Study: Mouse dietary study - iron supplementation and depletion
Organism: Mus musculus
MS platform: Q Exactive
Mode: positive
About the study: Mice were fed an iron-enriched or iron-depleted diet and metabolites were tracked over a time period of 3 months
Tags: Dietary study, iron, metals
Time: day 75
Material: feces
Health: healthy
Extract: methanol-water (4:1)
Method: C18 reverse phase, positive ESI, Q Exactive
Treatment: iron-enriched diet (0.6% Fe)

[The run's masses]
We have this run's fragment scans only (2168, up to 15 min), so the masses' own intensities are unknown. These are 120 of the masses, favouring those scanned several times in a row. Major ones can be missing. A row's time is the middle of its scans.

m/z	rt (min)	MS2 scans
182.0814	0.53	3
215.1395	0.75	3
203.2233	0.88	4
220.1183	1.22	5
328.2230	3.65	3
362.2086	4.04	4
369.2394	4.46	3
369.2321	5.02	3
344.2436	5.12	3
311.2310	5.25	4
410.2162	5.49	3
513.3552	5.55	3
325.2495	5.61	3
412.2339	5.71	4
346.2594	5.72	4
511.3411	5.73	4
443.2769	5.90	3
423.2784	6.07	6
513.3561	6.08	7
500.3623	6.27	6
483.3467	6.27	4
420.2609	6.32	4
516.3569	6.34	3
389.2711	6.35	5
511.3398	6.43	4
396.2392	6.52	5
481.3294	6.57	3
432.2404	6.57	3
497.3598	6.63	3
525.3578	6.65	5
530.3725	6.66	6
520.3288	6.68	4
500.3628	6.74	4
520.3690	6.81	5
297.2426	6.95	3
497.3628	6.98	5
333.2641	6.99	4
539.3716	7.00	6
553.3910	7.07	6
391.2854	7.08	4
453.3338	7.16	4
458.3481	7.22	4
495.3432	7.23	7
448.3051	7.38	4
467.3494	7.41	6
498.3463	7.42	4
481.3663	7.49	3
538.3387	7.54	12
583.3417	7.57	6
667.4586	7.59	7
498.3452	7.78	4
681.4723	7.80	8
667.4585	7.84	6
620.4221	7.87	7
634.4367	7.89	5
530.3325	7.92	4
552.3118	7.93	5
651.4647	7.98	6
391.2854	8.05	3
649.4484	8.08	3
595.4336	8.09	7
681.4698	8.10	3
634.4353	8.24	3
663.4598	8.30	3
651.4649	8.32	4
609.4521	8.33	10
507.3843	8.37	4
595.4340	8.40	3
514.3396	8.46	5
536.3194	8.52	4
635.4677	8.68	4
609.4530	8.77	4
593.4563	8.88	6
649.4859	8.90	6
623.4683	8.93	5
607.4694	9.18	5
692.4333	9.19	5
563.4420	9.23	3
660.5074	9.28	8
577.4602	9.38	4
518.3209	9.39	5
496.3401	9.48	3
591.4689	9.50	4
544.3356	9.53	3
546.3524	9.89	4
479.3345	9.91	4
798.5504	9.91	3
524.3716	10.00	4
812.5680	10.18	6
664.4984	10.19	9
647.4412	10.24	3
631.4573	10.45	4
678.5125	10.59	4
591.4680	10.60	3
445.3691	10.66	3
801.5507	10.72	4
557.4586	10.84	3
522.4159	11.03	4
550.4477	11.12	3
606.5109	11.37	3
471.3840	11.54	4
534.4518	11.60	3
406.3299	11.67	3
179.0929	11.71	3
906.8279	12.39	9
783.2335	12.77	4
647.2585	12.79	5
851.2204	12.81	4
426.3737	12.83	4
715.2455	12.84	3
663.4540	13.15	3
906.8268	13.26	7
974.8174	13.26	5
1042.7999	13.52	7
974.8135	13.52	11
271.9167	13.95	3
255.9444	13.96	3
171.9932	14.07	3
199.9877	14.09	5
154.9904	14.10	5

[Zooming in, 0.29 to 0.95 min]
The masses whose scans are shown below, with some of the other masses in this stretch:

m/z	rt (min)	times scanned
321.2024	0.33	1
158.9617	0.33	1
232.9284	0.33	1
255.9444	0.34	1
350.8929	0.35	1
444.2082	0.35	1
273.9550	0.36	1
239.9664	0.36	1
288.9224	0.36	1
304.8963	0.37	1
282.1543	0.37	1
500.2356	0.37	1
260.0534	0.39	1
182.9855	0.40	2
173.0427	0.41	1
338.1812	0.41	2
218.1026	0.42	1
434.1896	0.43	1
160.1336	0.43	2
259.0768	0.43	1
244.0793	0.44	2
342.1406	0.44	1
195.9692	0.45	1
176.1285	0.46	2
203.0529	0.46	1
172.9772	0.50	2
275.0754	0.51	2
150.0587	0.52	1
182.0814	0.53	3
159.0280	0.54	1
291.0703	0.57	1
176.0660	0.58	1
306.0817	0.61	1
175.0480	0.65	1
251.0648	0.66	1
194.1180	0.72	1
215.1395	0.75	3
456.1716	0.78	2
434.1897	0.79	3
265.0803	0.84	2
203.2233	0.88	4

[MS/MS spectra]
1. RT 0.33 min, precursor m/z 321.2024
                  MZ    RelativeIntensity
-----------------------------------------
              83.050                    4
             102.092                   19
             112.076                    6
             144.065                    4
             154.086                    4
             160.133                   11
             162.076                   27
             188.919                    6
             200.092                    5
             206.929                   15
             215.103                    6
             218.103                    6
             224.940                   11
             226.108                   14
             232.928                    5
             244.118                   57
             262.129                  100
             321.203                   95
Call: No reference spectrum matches. Tentative formulas, best first: C14H29N2O6+, score 0.90. Top candidate: [M+H]+ of C14H28N2O6. If C14H29N2O6+: peaks explained: 262.129 C11H20NO6+, 244.118 C11H18NO5+, 226.108 C11H16NO4+, 218.103 C9H16NO5+, 162.076 C6H12NO4+, 160.133 C8H18NO2+, 154.086 C8H12NO2+, 144.065 C6H10NO3+, 112.076 C6H10NO+, 102.092 C5H12NO+, 83.050 C5H7O+. Neutral losses: C3H9N to 262.129.

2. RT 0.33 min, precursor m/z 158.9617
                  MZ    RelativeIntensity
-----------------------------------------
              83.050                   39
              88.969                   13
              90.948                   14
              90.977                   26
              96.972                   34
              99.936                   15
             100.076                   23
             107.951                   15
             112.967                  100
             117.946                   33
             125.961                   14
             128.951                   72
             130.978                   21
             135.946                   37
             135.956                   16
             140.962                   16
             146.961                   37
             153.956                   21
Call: Reads as salt cluster ion. Estimated probability 0.80.

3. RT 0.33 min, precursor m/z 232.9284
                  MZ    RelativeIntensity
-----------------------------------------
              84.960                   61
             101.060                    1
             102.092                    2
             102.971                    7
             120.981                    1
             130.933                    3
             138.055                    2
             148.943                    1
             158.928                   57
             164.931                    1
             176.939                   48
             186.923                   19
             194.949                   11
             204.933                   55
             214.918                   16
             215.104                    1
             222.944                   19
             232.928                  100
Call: Reads as inorganic or metal-containing ion. Estimated probability 0.80.

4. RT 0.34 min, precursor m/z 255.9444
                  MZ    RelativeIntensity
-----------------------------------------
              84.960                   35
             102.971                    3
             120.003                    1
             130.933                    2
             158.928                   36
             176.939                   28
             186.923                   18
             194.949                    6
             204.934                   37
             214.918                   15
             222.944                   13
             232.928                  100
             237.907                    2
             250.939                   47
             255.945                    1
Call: Reads as inorganic or metal-containing ion. Estimated probability 0.80.

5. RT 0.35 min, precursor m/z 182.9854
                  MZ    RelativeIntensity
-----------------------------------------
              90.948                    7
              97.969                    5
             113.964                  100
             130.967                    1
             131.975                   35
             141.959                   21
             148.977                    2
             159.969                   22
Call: Reads as inorganic or metal-containing ion. Estimated probability 0.80.

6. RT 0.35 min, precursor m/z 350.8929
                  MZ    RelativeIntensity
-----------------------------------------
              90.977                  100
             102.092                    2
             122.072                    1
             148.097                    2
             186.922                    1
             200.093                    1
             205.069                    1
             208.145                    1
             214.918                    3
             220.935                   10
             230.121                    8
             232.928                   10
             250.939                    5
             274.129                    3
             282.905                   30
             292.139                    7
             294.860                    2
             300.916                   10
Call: Reads as inorganic or metal-containing ion. Estimated probability 0.80.

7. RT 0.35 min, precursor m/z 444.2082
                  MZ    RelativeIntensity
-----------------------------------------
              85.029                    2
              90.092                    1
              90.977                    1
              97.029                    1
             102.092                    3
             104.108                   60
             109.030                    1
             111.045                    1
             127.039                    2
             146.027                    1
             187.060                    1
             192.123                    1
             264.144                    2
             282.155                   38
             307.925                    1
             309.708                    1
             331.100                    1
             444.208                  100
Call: Composition C17H34NO12+; not identified further. Estimated probability 0.97.
Peaks:
  102.092: C5H12NO+
  104.108: C5H14NO+
  282.155: C11H24NO7+
  444.208: C17H34NO12+ (precursor)
Candidates for C17H34NO12 [M]+, with the chance of each:
  C[N+](C)(C)CCOOCC1OC(OC2(CO)OC(CO)C(O)C2O)C(O)C(O)C1O, p=0.11
  something else, p=0.89

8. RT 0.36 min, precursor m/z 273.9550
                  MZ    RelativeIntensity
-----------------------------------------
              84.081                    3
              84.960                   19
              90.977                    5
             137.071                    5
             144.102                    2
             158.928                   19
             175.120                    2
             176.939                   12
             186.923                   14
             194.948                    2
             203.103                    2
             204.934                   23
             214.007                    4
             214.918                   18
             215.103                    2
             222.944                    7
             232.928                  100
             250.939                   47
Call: Reads as inorganic or metal-containing ion. Estimated probability 0.80.

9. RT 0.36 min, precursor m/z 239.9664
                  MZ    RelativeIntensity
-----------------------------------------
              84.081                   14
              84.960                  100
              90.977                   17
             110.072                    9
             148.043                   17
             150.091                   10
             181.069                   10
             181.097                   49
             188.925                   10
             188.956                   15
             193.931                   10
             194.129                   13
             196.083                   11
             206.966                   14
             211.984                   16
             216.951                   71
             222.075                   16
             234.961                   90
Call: Reads as inorganic or metal-containing ion. This scan alone may not settle the call. Estimated probability 0.78.

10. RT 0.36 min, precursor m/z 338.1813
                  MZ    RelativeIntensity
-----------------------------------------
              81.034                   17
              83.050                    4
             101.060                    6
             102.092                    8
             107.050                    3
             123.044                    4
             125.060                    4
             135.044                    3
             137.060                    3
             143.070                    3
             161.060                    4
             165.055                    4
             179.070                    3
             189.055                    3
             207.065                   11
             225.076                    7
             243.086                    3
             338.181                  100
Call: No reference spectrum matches. Formula: undetermined. Low-mass fragments fit 107.050 C7H7O+, 102.092 C5H12NO+, 101.060 C5H9O2+, 83.050 C5H7O+, 81.034 C5H5O+.

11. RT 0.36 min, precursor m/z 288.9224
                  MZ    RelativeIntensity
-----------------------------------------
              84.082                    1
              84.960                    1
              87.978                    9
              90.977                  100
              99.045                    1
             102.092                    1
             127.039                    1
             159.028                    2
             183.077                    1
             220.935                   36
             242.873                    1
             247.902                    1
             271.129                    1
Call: Reads as inorganic or metal-containing ion. This scan alone may not settle the call. Estimated probability 0.78.

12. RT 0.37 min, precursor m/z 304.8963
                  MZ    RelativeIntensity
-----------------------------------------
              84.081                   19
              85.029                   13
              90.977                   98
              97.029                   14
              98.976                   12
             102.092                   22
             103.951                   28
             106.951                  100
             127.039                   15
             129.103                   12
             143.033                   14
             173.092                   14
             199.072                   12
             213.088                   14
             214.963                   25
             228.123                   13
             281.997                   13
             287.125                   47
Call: Reads as inorganic or metal-containing ion. This scan alone may not settle the call. Estimated probability 0.78.

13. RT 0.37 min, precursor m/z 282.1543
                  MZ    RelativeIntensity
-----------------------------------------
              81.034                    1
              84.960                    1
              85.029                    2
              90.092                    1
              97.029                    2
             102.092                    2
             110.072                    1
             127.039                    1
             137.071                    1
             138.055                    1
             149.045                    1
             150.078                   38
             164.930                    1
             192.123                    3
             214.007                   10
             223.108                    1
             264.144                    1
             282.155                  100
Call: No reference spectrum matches. Formula: undetermined. Low-mass fragments fit 102.092 C5H12NO+, 97.029 C5H5O2+.

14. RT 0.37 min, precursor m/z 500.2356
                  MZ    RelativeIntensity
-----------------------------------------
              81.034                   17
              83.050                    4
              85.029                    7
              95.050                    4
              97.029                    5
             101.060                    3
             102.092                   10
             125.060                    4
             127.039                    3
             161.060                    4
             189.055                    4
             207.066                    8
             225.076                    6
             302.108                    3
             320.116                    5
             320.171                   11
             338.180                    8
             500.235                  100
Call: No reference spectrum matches. Formula: undetermined. Low-mass fragments fit 127.039 C6H7O3+, 102.092 C5H12NO+, 101.060 C5H9O2+, 97.029 C5H5O2+, 95.050 C6H7O+, 85.029 C4H5O2+, 83.050 C5H7O+, 81.034 C5H5O+.

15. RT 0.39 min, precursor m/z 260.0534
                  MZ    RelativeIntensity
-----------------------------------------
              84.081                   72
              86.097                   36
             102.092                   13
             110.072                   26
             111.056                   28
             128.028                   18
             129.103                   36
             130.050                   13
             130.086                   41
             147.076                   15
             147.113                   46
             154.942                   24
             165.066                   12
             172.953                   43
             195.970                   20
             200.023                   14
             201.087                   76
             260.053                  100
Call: Tentative composition C6H15NO8P+. This spectrum alone may not be enough to confirm it.

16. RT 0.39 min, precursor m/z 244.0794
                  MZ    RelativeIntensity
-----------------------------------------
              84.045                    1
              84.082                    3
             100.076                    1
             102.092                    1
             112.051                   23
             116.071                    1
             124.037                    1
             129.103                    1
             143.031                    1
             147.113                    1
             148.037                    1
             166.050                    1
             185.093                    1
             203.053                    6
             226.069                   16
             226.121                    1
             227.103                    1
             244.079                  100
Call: C8H15NNaO6+; most likely C8H15NO6 as [M+Na]+. No structure assigned. Estimated probability 0.78. Likely class: Organooxygen compounds.
Peaks:
  84.082: C5H10N+
  116.071: C5H10NO2+
  124.037: C4H7NNaO2+
  143.031: C4H8NaO4+
  203.053: C6H12NaO6+ (loss of C2H3N)
  226.069: C8H13NNaO5+ (loss of H2O)
  244.079: C8H15NNaO6+ (precursor)
Candidates for C8H15NO6 [M+Na]+, with the chance of each:
  N-Acetyl-D-Mannosamine, CC(=O)NC(C=O)C(O)C(O)C(O)CO, p=0.21
  N-acetylglucosamine, CC(=O)NC1C(O)OC(CO)C(O)C1O, p=0.11
  something else, p=0.68

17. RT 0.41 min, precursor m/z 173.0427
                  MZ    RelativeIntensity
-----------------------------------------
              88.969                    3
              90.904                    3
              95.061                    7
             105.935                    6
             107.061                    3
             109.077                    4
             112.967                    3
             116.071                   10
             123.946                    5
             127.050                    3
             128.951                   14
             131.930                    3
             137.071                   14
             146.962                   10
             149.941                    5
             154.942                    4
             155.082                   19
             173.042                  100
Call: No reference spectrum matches. Formula: undetermined. Low-mass fragments fit 127.050 C5H7N2O2+.

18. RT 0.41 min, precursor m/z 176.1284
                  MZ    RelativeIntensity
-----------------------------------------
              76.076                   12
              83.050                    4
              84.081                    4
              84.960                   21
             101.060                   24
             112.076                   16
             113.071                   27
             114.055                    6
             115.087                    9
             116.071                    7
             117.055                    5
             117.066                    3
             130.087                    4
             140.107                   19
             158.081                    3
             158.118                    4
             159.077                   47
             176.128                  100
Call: C8H18NO3+; most likely C8H17NO3 as [M+H]+. No structure assigned.

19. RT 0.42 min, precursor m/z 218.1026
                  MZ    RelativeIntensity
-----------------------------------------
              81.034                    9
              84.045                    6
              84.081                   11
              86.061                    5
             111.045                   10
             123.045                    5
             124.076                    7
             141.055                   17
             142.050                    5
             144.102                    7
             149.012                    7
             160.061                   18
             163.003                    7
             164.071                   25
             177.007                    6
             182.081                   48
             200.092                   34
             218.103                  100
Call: C9H16NO5+; most likely C9H15NO5 as [M+H]+. No structure assigned. Estimated probability 0.82.
Peaks:
  81.034: C5H5O+
  84.045: C4H6NO+
  84.081: C5H10N+
  86.061: C4H8NO+
  111.045: C6H7O2+
  123.045: C7H7O2+
  124.076: C7H10NO+ (loss of C2H6O4)
  141.055: C7H9O3+ (loss of C2H7NO2)
  142.050: C6H8NO3+ (loss of C3H8O2)
  144.102: C7H14NO2+ (loss of C2H2O3)
  160.061: C6H10NO4+ (loss of C3H6O)
  164.071: C9H10NO2+ (loss of 3 H2O)
  182.081: C9H12NO3+ (loss of 2 H2O)
  200.092: C9H14NO4+ (loss of H2O)
  218.103: C9H16NO5+ (precursor)

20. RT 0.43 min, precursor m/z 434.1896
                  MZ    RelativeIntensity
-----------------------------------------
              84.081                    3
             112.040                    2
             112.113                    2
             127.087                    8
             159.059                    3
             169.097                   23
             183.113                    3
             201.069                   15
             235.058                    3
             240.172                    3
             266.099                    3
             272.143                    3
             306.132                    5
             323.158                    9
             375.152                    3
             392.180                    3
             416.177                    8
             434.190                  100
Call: C17H32N5O4S2+; most likely C17H31N5O4S2 as [M+H]+. No structure assigned. This scan alone may not settle the call. Estimated probability 0.80.
Peaks:
  84.081: C5H10N+
  112.040: C5H6NO2+
  112.113: C7H14N+
  127.087: C6H11N2O+
  159.059: C6H11N2OS+
  169.097: C8H13N2O2+
  183.113: C9H15N2O2+
  201.069: C8H13N2O2S+
  240.172: C12H22N3O2+
  266.099: C9H20N3O2S2+
  272.143: C12H22N3O2S+
  306.132: C12H24N3O2S2+
  323.158: C12H27N4O2S2+
  392.180: C15H30N5O3S2+ (loss of C2H2O)
  434.190: C17H32N5O4S2+ (precursor)

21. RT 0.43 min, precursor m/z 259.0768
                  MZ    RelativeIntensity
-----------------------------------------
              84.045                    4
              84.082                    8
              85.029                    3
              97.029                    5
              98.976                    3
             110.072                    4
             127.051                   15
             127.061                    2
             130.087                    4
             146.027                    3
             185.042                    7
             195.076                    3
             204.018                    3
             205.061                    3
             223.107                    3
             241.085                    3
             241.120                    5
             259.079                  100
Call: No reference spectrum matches. Formula: undetermined. Low-mass fragments fit 130.087 C6H12NO2+, 127.051 C5H7N2O2+, 97.029 C5H5O2+, 85.029 C4H5O2+, 84.082 C5H10N+, 84.045 C4H6NO+. Often a marker: 84.082 (lysine or pipecolate immonium), 84.045 (glutamate or glutamine fragment); isomers are possible.

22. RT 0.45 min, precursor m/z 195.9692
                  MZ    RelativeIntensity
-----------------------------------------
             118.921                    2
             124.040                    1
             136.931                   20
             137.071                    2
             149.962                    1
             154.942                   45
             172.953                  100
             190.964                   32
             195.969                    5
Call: Reads as inorganic or metal-containing ion. Estimated probability 0.80.

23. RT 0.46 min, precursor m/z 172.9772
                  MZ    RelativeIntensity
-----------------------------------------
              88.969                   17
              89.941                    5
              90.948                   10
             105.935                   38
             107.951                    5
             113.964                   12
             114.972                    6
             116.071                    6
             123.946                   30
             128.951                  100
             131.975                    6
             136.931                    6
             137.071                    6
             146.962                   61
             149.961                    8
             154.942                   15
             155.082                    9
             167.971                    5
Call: Reads as inorganic or metal-containing ion. Estimated probability 0.80.

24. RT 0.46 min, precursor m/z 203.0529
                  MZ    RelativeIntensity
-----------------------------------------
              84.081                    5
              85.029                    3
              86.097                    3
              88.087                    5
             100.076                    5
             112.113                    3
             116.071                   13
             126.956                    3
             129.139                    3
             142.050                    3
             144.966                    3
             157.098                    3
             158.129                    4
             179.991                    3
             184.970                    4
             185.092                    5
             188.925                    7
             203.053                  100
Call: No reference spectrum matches. Formula: undetermined.

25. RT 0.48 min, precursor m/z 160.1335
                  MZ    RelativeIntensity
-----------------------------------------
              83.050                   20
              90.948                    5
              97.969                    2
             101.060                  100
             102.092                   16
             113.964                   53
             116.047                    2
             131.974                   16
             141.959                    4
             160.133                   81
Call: Tentative composition C8H18NO2+. Estimated probability 0.66.
Peaks:
  83.050: C5H7O+
  101.060: C5H9O2+ (loss of C3H9N)
  102.092: C5H12NO+ (loss of C3H6O)
  160.133: C8H18NO2+ (precursor)
Candidates for C8H18NO2 [M]+, with the chance of each:
  (2-hydroxy-4-oxopentyl)-trimethylazanium, CC(=O)CC(O)C[N+](C)(C)C, p=0.41
  something else, p=0.59

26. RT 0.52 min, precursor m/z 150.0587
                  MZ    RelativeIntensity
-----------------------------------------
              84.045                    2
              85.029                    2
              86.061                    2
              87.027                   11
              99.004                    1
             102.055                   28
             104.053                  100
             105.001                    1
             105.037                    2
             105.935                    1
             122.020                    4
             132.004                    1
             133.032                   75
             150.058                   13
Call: Best structure, with high confidence: Methionine, CSCCC(N)C(=O)O (C5H11NO2S, [M+H]+). Estimated probability 0.91. Likely class: Carboxylic acids and derivatives.
Peaks:
  87.027: C4H7S+ (loss of CH5NO2)
  102.055: C4H8NO2+ (loss of CH4S)
  104.053: C4H10NS+ (loss of CH2O2)
  133.032: C5H9O2S+ (loss of NH3)
  150.058: C5H12NO2S+ (precursor)
Candidates for C5H11NO2S [M+H]+, with the chance of each:
  Methionine, CSCCC(N)C(=O)O, p=0.91
  something else, p=0.09

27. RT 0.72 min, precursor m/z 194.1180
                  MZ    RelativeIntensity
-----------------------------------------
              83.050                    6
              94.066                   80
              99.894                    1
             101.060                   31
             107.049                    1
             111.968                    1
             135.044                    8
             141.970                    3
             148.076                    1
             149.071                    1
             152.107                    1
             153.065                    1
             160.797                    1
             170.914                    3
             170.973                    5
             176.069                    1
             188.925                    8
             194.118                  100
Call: Composition C11H16NO2+; not identified further. Estimated probability 0.99.
Peaks:
  83.050: C5H7O+
  94.066: C6H8N+
  101.060: C5H9O2+ (loss of C6H7N)
  135.044: C8H7O2+ (loss of C3H9N)
  194.118: C11H16NO2+ (precursor)

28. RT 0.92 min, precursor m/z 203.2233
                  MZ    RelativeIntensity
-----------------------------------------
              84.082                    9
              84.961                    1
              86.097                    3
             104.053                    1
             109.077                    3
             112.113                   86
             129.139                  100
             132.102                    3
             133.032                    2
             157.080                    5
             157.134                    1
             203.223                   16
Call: Best structure, with high confidence: Spermine, NCCCNCCCCNCCCN (C10H26N4, [M+H]+). Estimated probability 0.91. Likely class: Organonitrogen compounds.
Peaks:
  84.082: C5H10N+
  129.139: C7H17N2+ (*CCCCNCCCN)
  203.223: C10H27N4+ (precursor)
Candidates for C10H26N4 [M+H]+, with the chance of each:
  Spermine, NCCCNCCCCNCCCN, p=0.91
  something else, p=0.09

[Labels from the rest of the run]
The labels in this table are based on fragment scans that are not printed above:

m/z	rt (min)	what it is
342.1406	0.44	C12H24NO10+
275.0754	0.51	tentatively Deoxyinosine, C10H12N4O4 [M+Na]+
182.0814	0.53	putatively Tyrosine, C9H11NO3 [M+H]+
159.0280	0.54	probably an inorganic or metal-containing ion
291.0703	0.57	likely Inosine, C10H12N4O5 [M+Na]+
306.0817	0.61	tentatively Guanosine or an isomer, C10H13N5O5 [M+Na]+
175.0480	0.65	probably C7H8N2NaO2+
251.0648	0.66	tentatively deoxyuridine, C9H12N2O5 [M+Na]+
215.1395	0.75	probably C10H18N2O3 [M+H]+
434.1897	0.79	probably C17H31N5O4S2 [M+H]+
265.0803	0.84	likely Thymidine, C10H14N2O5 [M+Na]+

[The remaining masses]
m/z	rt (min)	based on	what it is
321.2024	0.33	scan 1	not assigned
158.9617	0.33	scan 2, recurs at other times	probably a salt cluster ion (perhaps background, or a peak's tail)
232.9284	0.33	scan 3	probably an inorganic or metal-containing ion
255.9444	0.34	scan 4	probably an inorganic or metal-containing ion
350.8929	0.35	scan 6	probably an inorganic or metal-containing ion
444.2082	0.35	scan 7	C17H34NO12+
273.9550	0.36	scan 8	probably an inorganic or metal-containing ion
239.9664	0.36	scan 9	probably an inorganic or metal-containing ion
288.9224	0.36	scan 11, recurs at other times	probably an inorganic or metal-containing ion (perhaps background, or a peak's tail)
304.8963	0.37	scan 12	probably an inorganic or metal-containing ion
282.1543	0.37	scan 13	not assigned
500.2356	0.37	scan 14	not assigned
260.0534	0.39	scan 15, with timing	tentatively C6H15NO8P+, though it may just be [M+K]+ of the molecule that gives 244.0793 (C8H15NO6)
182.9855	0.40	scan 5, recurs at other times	probably an inorganic or metal-containing ion (perhaps background, or a peak's tail)
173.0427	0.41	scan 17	not assigned
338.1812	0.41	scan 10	not assigned
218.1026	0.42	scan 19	probably C9H15NO5 [M+H]+
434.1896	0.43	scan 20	probably C17H31N5O4S2 [M+H]+
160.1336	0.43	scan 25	tentatively C8H18NO2+
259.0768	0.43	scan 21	not assigned
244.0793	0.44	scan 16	probably C8H15NO6 [M+Na]+
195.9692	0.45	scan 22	probably an inorganic or metal-containing ion
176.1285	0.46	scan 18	probably C8H17NO3 [M+H]+
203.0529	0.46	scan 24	not assigned
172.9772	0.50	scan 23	probably an inorganic or metal-containing ion
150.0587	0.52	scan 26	Methionine, C5H11NO2S [M+H]+
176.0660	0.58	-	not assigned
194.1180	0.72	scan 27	C11H16NO2+
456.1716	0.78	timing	probably [M+Na]+ of the molecule that gives 434.1897 (C17H31N5O4S2)
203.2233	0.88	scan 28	Spermine, C10H26N4 [M+H]+

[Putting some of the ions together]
- At 0.79 min, 2 masses probably come from one molecule, C17H31N5O4S2: 434.1897 [M+H]+ and 456.1716 [M+Na]+.